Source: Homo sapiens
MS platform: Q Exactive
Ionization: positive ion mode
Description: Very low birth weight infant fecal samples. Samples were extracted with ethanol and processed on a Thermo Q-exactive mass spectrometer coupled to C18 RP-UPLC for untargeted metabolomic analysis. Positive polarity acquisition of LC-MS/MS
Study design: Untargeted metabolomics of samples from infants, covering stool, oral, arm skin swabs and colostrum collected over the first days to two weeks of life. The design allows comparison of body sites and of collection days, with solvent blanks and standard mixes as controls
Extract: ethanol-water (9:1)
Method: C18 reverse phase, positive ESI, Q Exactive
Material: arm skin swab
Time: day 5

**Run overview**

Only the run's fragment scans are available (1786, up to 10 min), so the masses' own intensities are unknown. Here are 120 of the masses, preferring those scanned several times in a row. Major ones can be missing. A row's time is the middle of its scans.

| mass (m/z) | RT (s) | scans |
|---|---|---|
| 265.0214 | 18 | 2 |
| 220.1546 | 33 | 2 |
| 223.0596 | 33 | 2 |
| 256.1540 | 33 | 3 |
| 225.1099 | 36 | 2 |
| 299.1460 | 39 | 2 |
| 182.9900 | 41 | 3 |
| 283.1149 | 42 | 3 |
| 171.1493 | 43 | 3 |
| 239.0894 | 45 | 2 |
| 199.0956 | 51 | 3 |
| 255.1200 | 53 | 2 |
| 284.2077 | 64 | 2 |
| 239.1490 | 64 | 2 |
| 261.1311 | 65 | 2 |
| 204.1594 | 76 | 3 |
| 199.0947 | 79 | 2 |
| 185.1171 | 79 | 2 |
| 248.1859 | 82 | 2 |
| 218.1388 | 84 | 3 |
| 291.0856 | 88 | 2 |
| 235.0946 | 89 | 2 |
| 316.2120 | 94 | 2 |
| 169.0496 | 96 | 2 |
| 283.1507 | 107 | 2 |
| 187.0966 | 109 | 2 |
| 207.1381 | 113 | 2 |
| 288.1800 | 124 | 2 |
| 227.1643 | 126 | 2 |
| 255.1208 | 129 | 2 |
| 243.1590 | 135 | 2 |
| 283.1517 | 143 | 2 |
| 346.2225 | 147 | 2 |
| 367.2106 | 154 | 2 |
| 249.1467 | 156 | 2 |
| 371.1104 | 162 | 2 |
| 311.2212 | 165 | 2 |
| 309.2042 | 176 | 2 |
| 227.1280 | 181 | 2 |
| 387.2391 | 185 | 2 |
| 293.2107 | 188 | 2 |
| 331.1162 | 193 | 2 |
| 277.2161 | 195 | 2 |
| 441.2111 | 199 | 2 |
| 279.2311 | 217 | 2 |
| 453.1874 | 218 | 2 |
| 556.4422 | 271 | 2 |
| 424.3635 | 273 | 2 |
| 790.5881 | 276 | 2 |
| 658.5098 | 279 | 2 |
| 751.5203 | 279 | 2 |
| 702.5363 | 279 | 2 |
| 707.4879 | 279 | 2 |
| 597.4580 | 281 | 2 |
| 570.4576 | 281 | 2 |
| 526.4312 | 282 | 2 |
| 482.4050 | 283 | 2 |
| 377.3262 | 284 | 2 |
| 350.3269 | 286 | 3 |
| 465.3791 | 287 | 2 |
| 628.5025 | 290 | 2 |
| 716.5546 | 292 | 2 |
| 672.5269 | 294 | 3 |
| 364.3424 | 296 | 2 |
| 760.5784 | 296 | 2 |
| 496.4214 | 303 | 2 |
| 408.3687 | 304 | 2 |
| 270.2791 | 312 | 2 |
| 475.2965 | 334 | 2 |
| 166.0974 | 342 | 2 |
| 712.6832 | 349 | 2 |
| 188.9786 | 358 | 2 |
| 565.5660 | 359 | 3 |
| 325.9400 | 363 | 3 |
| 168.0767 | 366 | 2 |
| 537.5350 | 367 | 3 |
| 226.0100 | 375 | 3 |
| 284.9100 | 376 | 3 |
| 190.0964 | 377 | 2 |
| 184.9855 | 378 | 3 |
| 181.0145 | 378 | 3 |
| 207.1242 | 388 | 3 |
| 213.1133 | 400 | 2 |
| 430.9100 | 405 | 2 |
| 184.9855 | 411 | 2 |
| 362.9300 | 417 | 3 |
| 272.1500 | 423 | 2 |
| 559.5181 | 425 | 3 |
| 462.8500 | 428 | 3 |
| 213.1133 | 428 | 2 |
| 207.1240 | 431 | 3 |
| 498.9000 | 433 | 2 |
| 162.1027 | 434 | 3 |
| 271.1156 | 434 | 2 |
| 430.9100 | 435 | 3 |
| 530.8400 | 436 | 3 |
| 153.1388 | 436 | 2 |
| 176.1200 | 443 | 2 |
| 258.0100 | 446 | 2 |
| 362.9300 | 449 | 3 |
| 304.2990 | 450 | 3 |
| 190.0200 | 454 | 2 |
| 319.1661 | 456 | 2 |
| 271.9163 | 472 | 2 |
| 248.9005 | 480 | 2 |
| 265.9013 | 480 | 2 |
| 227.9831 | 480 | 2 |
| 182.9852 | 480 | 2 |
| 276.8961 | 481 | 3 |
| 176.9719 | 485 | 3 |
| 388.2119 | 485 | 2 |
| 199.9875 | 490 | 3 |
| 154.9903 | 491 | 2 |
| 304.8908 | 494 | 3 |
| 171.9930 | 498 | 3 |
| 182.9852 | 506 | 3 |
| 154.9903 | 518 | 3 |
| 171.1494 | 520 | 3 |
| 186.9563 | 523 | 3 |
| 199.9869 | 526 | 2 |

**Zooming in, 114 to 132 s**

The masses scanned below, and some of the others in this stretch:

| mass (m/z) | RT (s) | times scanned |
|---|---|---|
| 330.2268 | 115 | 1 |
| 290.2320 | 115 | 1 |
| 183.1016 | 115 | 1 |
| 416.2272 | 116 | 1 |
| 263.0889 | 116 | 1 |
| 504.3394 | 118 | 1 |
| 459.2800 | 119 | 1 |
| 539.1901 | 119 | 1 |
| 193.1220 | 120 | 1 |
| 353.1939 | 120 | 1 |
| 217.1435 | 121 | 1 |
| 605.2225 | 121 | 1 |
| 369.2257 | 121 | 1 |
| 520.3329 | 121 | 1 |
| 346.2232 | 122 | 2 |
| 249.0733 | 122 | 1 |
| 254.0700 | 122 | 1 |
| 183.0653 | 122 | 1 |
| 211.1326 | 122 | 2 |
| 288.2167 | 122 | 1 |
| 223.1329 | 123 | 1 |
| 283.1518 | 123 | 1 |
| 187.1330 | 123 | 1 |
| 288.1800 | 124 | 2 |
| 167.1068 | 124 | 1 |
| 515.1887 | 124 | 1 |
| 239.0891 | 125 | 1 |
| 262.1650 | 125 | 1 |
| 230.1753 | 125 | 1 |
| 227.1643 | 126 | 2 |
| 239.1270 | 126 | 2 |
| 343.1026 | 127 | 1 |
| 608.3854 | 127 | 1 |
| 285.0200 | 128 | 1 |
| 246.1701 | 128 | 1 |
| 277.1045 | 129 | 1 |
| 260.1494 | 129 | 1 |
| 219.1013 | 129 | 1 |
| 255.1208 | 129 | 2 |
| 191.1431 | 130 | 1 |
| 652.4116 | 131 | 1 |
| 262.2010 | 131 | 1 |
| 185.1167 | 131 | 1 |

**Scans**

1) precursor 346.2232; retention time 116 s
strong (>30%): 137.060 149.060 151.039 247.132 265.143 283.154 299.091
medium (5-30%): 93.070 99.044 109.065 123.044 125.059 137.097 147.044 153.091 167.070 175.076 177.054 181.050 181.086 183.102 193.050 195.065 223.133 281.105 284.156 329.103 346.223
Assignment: Ion C17H32NO6+, likely [M+NH4]+ of C17H28O6; structure open. Confidence 0.79.
Fragment ions:
- m/z 346.223 C17H32NO6+ precursor
- m/z 283.154 C15H23O5+
- m/z 265.143 C15H21O4+
- m/z 247.132 C15H19O3+
- m/z 183.102 C10H15O3+
- m/z 181.086 C10H13O3+
- m/z 181.050 C9H9O4+
- m/z 177.054 C10H9O3+
- m/z 175.076 C11H11O2+
- m/z 167.070 C9H11O3+
- m/z 153.091 C9H13O2+
- m/z 151.039 C8H7O3+
- m/z 149.060 C9H9O2+
- m/z 147.044 C9H7O2+
- m/z 137.097 C9H13O+
- m/z 137.060 C8H9O2+
- m/z 125.059 C7H9O2+
- m/z 123.044 C7H7O2+
- m/z 109.065 C7H9O+
- m/z 99.044 C5H7O2+
- m/z 93.070 C7H9+

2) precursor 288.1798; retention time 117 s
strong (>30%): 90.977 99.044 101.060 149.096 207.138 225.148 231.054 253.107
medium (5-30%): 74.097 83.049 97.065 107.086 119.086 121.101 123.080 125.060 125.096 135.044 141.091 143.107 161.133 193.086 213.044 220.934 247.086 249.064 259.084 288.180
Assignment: Composition C14H26NO5+; not identified further. A better scan would help confirm this. Confidence 0.94.
Fragment ions:
- m/z 288.180 C14H26NO5+ precursor
- m/z 225.148 C13H21O3+
- m/z 207.138 C13H19O2+
- m/z 193.086 C11H13O3+
- m/z 161.133 C12H17+
- m/z 149.096 C10H13O+
- m/z 143.107 C8H15O2+
- m/z 141.091 C8H13O2+
- m/z 135.044 C8H7O2+
- m/z 125.096 C8H13O+
- m/z 125.060 C7H9O2+
- m/z 123.080 C8H11O+
- m/z 121.101 C9H13+
- m/z 119.086 C9H11+
- m/z 107.086 C8H11+
- m/z 101.060 C5H9O2+
- m/z 99.044 C5H7O2+
- m/z 97.065 C6H9O+
- m/z 83.049 C5H7O+

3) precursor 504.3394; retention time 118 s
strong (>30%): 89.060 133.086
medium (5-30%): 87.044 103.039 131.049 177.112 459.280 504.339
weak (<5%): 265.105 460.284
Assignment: [M+NH4]+ of C22H46O11; best candidate, uncertain: CCOCCOCCOCCOCCOCCOCCOCCOCCOCCOCCO. Confidence 0.62. Class: Organooxygen compounds.
Ranked candidates for C22H46O11 [M+NH4]+:
- CCOCCOCCOCCOCCOCCOCCOCCOCCOCCOCCO: 0.62
- OCCOCCOCCOCCOCCCCOCCOCCOCCOCCOCCO: 0.03
- something else: 0.35
Fragment ions:
- m/z 504.339 C22H50NO11+ precursor
- m/z 459.280 C20H43O11+
- m/z 177.112 C8H17O4+
- m/z 133.086 C6H13O3+
- m/z 131.049 C9H7O+
- m/z 103.039 C4H7O3+
- m/z 89.060 C4H9O2+
- m/z 87.044 C4H7O2+

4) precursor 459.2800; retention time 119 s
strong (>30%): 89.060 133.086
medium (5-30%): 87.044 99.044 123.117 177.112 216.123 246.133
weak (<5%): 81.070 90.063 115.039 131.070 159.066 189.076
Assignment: Likely decaethylene glycol, OCCOCCOCCOCCOCCOCCOCCOCCOCCOCCO (C20H42O11, [M+H]+). Confidence 0.76. Class: Organooxygen compounds.
Ranked candidates for C20H42O11 [M+H]+:
- decaethylene glycol, OCCOCCOCCOCCOCCOCCOCCOCCOCCOCCO: 0.76
- something else: 0.24
Fragment ions:
- m/z 189.076 C8H13O5+
- m/z 177.112 C8H17O4+ from *CCOCCOCCOCCO
- m/z 133.086 C6H13O3+ from *CCOCCOCCO
- m/z 123.117 C9H15+
- m/z 99.044 C5H7O2+
- m/z 89.060 C4H9O2+ from *CCOCCO
- m/z 87.044 C4H7O2+

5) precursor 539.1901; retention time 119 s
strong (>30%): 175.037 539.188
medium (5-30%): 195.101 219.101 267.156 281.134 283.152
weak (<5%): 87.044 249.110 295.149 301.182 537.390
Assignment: Ion C27H32NaO10+, likely [M+Na]+ of C27H32O10; structure open. This ion alone may not settle the call. Confidence 0.72.
Fragment ions:
- m/z 539.188 C27H32NaO10+ precursor
- m/z 301.182 C19H25O3+
- m/z 295.149 C23H19+
- m/z 267.156 C13H24NaO4+
- m/z 249.110 C12H18NaO4+
- m/z 219.101 C13H15O3+
- m/z 195.101 C11H15O3+
- m/z 175.037 C8H8NaO3+
- m/z 87.044 C4H7O2+

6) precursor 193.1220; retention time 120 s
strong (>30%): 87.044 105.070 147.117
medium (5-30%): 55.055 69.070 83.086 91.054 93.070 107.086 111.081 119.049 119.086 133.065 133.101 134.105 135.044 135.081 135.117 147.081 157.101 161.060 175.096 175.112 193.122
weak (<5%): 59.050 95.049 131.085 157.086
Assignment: Ion C12H17O2+, likely [M+H]+ of C12H16O2; structure open. Confidence 0.73.
Ranked candidates for C12H16O2 [M+H]+:
- Senkyunolide A, CCCCC1OC(=O)C2=C1CCC=C2: 0.07
- CCC1(C)C2OC(=O)C3C=CCCC321: 0.04
- something else: 0.89
Fragment ions:
- m/z 193.122 C12H17O2+ precursor
- m/z 175.112 C12H15O+
- m/z 157.101 C12H13+
- m/z 147.117 C11H15+
- m/z 147.081 C10H11O+
- m/z 135.117 C10H15+
- m/z 135.081 C9H11O+
- m/z 135.044 C8H7O2+
- m/z 133.101 C10H13+
- m/z 133.065 C9H9O+
- m/z 131.085 C10H11+
- m/z 119.086 C9H11+
- m/z 119.049 C8H7O+
- m/z 111.081 C7H11O+
- m/z 107.086 C8H11+
- m/z 105.070 C8H9+
- m/z 95.049 C6H7O+
- m/z 93.070 C7H9+
- m/z 91.054 C7H7+
- m/z 87.044 C4H7O2+
- m/z 83.086 C6H11+
- m/z 69.070 C5H9+
- m/z 59.050 C3H7O+
- m/z 55.055 C4H7+

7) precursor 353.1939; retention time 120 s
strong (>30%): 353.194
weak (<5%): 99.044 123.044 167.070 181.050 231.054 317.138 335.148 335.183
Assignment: Ion formula probably C17H30NaO6+. Confidence 0.83.
Fragment ions:
- m/z 353.194 C17H30NaO6+ precursor
- m/z 335.183 C17H28NaO5+
- m/z 181.050 C9H9O4+
- m/z 167.070 C9H11O3+
- m/z 123.044 C7H7O2+
- m/z 99.044 C5H7O2+

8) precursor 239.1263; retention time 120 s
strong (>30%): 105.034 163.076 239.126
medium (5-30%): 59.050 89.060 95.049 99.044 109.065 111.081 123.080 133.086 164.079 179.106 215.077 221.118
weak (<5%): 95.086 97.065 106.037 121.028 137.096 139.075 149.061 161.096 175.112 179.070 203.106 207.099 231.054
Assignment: Candidate ion formulas, none certain: C13H19O4+, score 0.72. Top candidate: [M+H]+ of C13H18O4. Under C13H19O4+: fragments: 221.118 C13H17O3+, 203.106 C13H15O2+, 179.106 C11H15O2+, 179.070 C10H11O3+, 175.112 C12H15O+, 163.076 C10H11O2+, 161.096 C11H13O+, 149.061 C9H9O2+, 139.075 C8H11O2+, 137.096 C9H13O+, 133.086 C6H13O3+, 123.080 C8H11O+, 121.028 C7H5O2+, 111.081 C7H11O+, 109.065 C7H9O+, 105.034 C7H5O+, 99.044 C5H7O2+, 97.065 C6H9O+, 95.086 C7H11+, 95.049 C6H7O+, 89.060 C4H9O2+, 59.050 C3H7O+. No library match.

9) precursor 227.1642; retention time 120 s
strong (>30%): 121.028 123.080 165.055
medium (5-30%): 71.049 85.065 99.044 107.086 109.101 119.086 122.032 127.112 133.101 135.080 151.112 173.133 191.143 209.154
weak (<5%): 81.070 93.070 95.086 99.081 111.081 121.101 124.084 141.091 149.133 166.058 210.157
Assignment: Ion C13H23O3+, likely [M+H]+ of C13H22O3; structure open.

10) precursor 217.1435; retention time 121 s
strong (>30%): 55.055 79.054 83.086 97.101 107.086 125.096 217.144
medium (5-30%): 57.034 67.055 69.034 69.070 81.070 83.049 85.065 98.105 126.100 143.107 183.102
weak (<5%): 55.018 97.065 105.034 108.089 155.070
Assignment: Tentatively the lipid MG 8:0;O (C11H22O5, [M+H-H2O]+). Confidence 0.78.
Fragment ions:
- m/z 217.144 C11H21O4+ precursor
- m/z 183.102 C10H15O3+
- m/z 155.070 C8H11O3+
- m/z 143.107 C8H15O2+
- m/z 125.096 C8H13O+
- m/z 107.086 C8H11+
- m/z 97.101 C7H13+
- m/z 85.065 C5H9O+
- m/z 83.086 C6H11+
- m/z 83.049 C5H7O+
- m/z 81.070 C6H9+
- m/z 79.054 C6H7+
- m/z 69.070 C5H9+
- m/z 69.034 C4H5O+
- m/z 67.055 C5H7+
- m/z 57.034 C3H5O+
- m/z 55.055 C4H7+
- m/z 55.018 C3H3O+

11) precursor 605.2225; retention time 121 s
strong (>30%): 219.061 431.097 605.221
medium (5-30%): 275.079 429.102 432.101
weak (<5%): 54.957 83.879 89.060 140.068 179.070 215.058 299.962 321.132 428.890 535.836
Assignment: Ion C28H38NaO13+, likely [M+Na]+ of C28H38O13; structure open. Confidence 0.71.
Ranked candidates for C28H38O13 [M+Na]+:
- Lyoniresinol 9'-glucoside, COc1cc(C2c3c(cc(OC)c(O)c3OC)CC(CO)C2COC2OC(CO)C(O)C(O)C2O)cc(OC)c1O: 0.26
- something else: 0.74
Fragment ions:
- m/z 605.221 C28H38NaO13+ precursor
- m/z 431.097 C19H20NaO10+
- m/z 179.070 C10H11O3+
- m/z 89.060 C4H9O2+

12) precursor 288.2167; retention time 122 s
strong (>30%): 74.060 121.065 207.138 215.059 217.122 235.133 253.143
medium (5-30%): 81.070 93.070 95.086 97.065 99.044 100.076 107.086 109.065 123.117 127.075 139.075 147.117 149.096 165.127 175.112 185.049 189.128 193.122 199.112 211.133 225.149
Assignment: Ion formula probably C15H30NO4+. A better scan would help confirm this. Confidence 0.79.
Fragment ions:
- m/z 225.149 C13H21O3+
- m/z 211.133 C12H19O3+
- m/z 207.138 C13H19O2+
- m/z 193.122 C12H17O2+
- m/z 189.128 C13H17O+
- m/z 175.112 C12H15O+
- m/z 149.096 C10H13O+
- m/z 147.117 C11H15+
- m/z 139.075 C8H11O2+
- m/z 127.075 C7H11O2+
- m/z 123.117 C9H15+
- m/z 121.065 C8H9O+
- m/z 109.065 C7H9O+
- m/z 107.086 C8H11+
- m/z 99.044 C5H7O2+
- m/z 97.065 C6H9O+
- m/z 95.086 C7H11+
- m/z 93.070 C7H9+
- m/z 81.070 C6H9+

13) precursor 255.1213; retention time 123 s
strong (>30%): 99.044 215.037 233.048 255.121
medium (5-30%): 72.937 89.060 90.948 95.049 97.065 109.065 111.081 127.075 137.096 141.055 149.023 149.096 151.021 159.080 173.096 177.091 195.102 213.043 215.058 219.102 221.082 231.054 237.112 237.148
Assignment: Small ions: 89.060 C4H9O2+. No confident formula. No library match.

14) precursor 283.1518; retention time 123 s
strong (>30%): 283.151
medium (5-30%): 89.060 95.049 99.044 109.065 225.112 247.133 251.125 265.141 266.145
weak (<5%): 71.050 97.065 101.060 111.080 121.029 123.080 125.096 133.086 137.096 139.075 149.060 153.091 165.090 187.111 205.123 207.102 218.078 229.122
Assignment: Losses from the precursor: H2O to 265.141, CH4O to 251.125. Small ions: 89.060 C4H9O2+. Candidate ion formulas, none certain: C13H24NaO5+, score 0.14. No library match.

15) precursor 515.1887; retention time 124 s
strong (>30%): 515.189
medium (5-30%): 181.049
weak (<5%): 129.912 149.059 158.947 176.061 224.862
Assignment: Ion C25H32NaO10+, likely [M+Na]+ of C25H32O10; structure open. This ion alone may not settle the call. Confidence 0.93.
Fragment ions:
- m/z 515.189 C25H32NaO10+ precursor
- m/z 181.049 C9H9O4+
- m/z 176.061 C14H8+•
- m/z 149.059 C9H9O2+

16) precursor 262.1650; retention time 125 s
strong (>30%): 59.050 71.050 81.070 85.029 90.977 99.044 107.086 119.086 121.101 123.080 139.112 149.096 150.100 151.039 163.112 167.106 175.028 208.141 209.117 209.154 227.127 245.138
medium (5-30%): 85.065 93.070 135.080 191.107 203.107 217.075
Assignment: Ion C12H24NO5+, likely [M+NH4]+ of C12H20O5; structure open. Confidence 0.76.
Fragment ions:
- m/z 245.138 C12H21O5+
- m/z 227.127 C12H19O4+
- m/z 209.117 C12H17O3+
- m/z 191.107 C12H15O2+
- m/z 167.106 C10H15O2+
- m/z 163.112 C11H15O+
- m/z 149.096 C10H13O+
- m/z 139.112 C9H15O+
- m/z 135.080 C9H11O+
- m/z 123.080 C8H11O+
- m/z 121.101 C9H13+
- m/z 119.086 C9H11+
- m/z 107.086 C8H11+
- m/z 99.044 C5H7O2+
- m/z 93.070 C7H9+
- m/z 85.065 C5H9O+
- m/z 85.029 C4H5O2+
- m/z 81.070 C6H9+
- m/z 71.050 C4H7O+
- m/z 59.050 C3H7O+

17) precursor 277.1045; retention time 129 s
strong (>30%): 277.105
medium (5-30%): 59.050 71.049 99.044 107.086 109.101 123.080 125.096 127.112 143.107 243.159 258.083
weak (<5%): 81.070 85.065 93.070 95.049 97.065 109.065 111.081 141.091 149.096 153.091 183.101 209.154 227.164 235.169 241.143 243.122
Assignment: Ion formula probably C13H18NaO5+. A better scan would help confirm this. Confidence 0.73.
Fragment ions:
- m/z 277.105 C13H18NaO5+ precursor
- m/z 183.101 C10H15O3+
- m/z 153.091 C9H13O2+
- m/z 149.096 C10H13O+
- m/z 143.107 C8H15O2+
- m/z 141.091 C8H13O2+
- m/z 127.112 C8H15O+
- m/z 125.096 C8H13O+
- m/z 123.080 C8H11O+
- m/z 111.081 C7H11O+
- m/z 109.101 C8H13+
- m/z 109.065 C7H9O+
- m/z 107.086 C8H11+
- m/z 99.044 C5H7O2+
- m/z 97.065 C6H9O+
- m/z 95.049 C6H7O+
- m/z 93.070 C7H9+
- m/z 85.065 C5H9O+
- m/z 81.070 C6H9+
- m/z 71.049 C4H7O+
- m/z 59.050 C3H7O+

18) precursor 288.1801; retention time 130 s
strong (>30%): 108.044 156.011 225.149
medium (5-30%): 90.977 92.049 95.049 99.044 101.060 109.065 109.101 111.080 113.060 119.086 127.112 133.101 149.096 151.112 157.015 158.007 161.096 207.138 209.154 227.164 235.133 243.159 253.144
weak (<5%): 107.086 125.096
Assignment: Ion formula probably C14H26NO5+. A better scan would help confirm this. Confidence 0.89.
Fragment ions:
- m/z 253.144 C14H21O4+
- m/z 243.159 C13H23O4+
- m/z 235.133 C14H19O3+
- m/z 227.164 C13H23O3+
- m/z 225.149 C13H21O3+
- m/z 209.154 C13H21O2+
- m/z 207.138 C13H19O2+
- m/z 161.096 C11H13O+
- m/z 151.112 C10H15O+
- m/z 149.096 C10H13O+
- m/z 133.101 C10H13+
- m/z 127.112 C8H15O+
- m/z 125.096 C8H13O+
- m/z 119.086 C9H11+
- m/z 113.060 C6H9O2+
- m/z 111.080 C7H11O+
- m/z 109.101 C8H13+
- m/z 109.065 C7H9O+
- m/z 107.086 C8H11+
- m/z 101.060 C5H9O2+
- m/z 99.044 C5H7O2+
- m/z 95.049 C6H7O+

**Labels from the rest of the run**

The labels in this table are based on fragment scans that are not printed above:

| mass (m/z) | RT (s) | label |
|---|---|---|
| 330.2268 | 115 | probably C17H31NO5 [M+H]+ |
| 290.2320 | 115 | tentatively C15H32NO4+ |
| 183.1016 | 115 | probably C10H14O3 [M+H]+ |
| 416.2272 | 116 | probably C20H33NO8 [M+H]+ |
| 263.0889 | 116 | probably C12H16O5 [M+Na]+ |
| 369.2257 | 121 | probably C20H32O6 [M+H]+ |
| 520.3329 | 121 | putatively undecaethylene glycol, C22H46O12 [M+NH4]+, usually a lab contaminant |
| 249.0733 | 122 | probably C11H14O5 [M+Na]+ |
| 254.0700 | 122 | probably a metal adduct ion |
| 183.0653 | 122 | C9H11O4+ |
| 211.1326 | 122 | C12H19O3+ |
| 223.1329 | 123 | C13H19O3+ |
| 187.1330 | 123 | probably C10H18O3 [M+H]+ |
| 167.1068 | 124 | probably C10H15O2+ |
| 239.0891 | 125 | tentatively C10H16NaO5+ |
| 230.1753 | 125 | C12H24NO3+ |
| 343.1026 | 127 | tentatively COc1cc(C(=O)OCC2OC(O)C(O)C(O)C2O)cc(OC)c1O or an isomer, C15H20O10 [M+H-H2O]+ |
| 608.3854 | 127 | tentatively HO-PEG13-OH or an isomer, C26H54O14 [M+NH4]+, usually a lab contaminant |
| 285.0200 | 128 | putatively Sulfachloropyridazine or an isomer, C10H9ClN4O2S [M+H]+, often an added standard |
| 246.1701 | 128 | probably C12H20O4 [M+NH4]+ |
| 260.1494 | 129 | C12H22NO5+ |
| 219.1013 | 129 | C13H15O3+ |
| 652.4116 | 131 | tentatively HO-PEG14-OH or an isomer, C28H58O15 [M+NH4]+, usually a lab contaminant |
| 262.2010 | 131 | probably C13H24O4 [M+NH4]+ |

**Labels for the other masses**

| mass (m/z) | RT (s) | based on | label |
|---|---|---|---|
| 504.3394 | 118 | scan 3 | tentatively CCOCCOCCOCCOCCOCCOCCOCCOCCOCCOCCO, C22H46O11 [M+NH4]+, usually a lab contaminant |
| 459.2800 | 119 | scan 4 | likely decaethylene glycol, C20H42O11 [M+H]+, usually a lab contaminant |
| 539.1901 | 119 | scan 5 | probably C27H32O10 [M+Na]+ |
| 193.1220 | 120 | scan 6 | probably C12H16O2 [M+H]+ |
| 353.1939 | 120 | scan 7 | tentatively C17H30NaO6+ |
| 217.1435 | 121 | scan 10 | tentatively MG 8:0;O, C11H22O5 [M+H-H2O]+ |
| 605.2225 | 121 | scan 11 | probably C28H38O13 [M+Na]+ |
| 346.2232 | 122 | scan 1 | probably C17H28O6 [M+NH4]+ |
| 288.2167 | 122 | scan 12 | tentatively C15H30NO4+ |
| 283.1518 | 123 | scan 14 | unassigned |
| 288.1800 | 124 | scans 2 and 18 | probably C14H26NO5+ |
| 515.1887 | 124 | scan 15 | probably C25H32O10 [M+Na]+ |
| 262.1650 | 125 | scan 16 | probably C12H20O5 [M+NH4]+ |
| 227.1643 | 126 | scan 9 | probably C13H22O3 [M+H]+ |
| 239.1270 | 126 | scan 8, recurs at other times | unassigned (perhaps background, or a peak's tail) |
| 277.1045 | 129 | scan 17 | tentatively C13H18NaO5+ |
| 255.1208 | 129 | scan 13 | unassigned |
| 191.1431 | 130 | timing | probably [M+H-2H2O]+ of the molecule that gives 227.1643 (C13H22O3) |
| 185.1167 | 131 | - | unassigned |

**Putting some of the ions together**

- At 126 s, 2 masses probably come from one molecule, C13H22O3: 227.1643 [M+H]+ and 191.1431 [M+H-2H2O]+.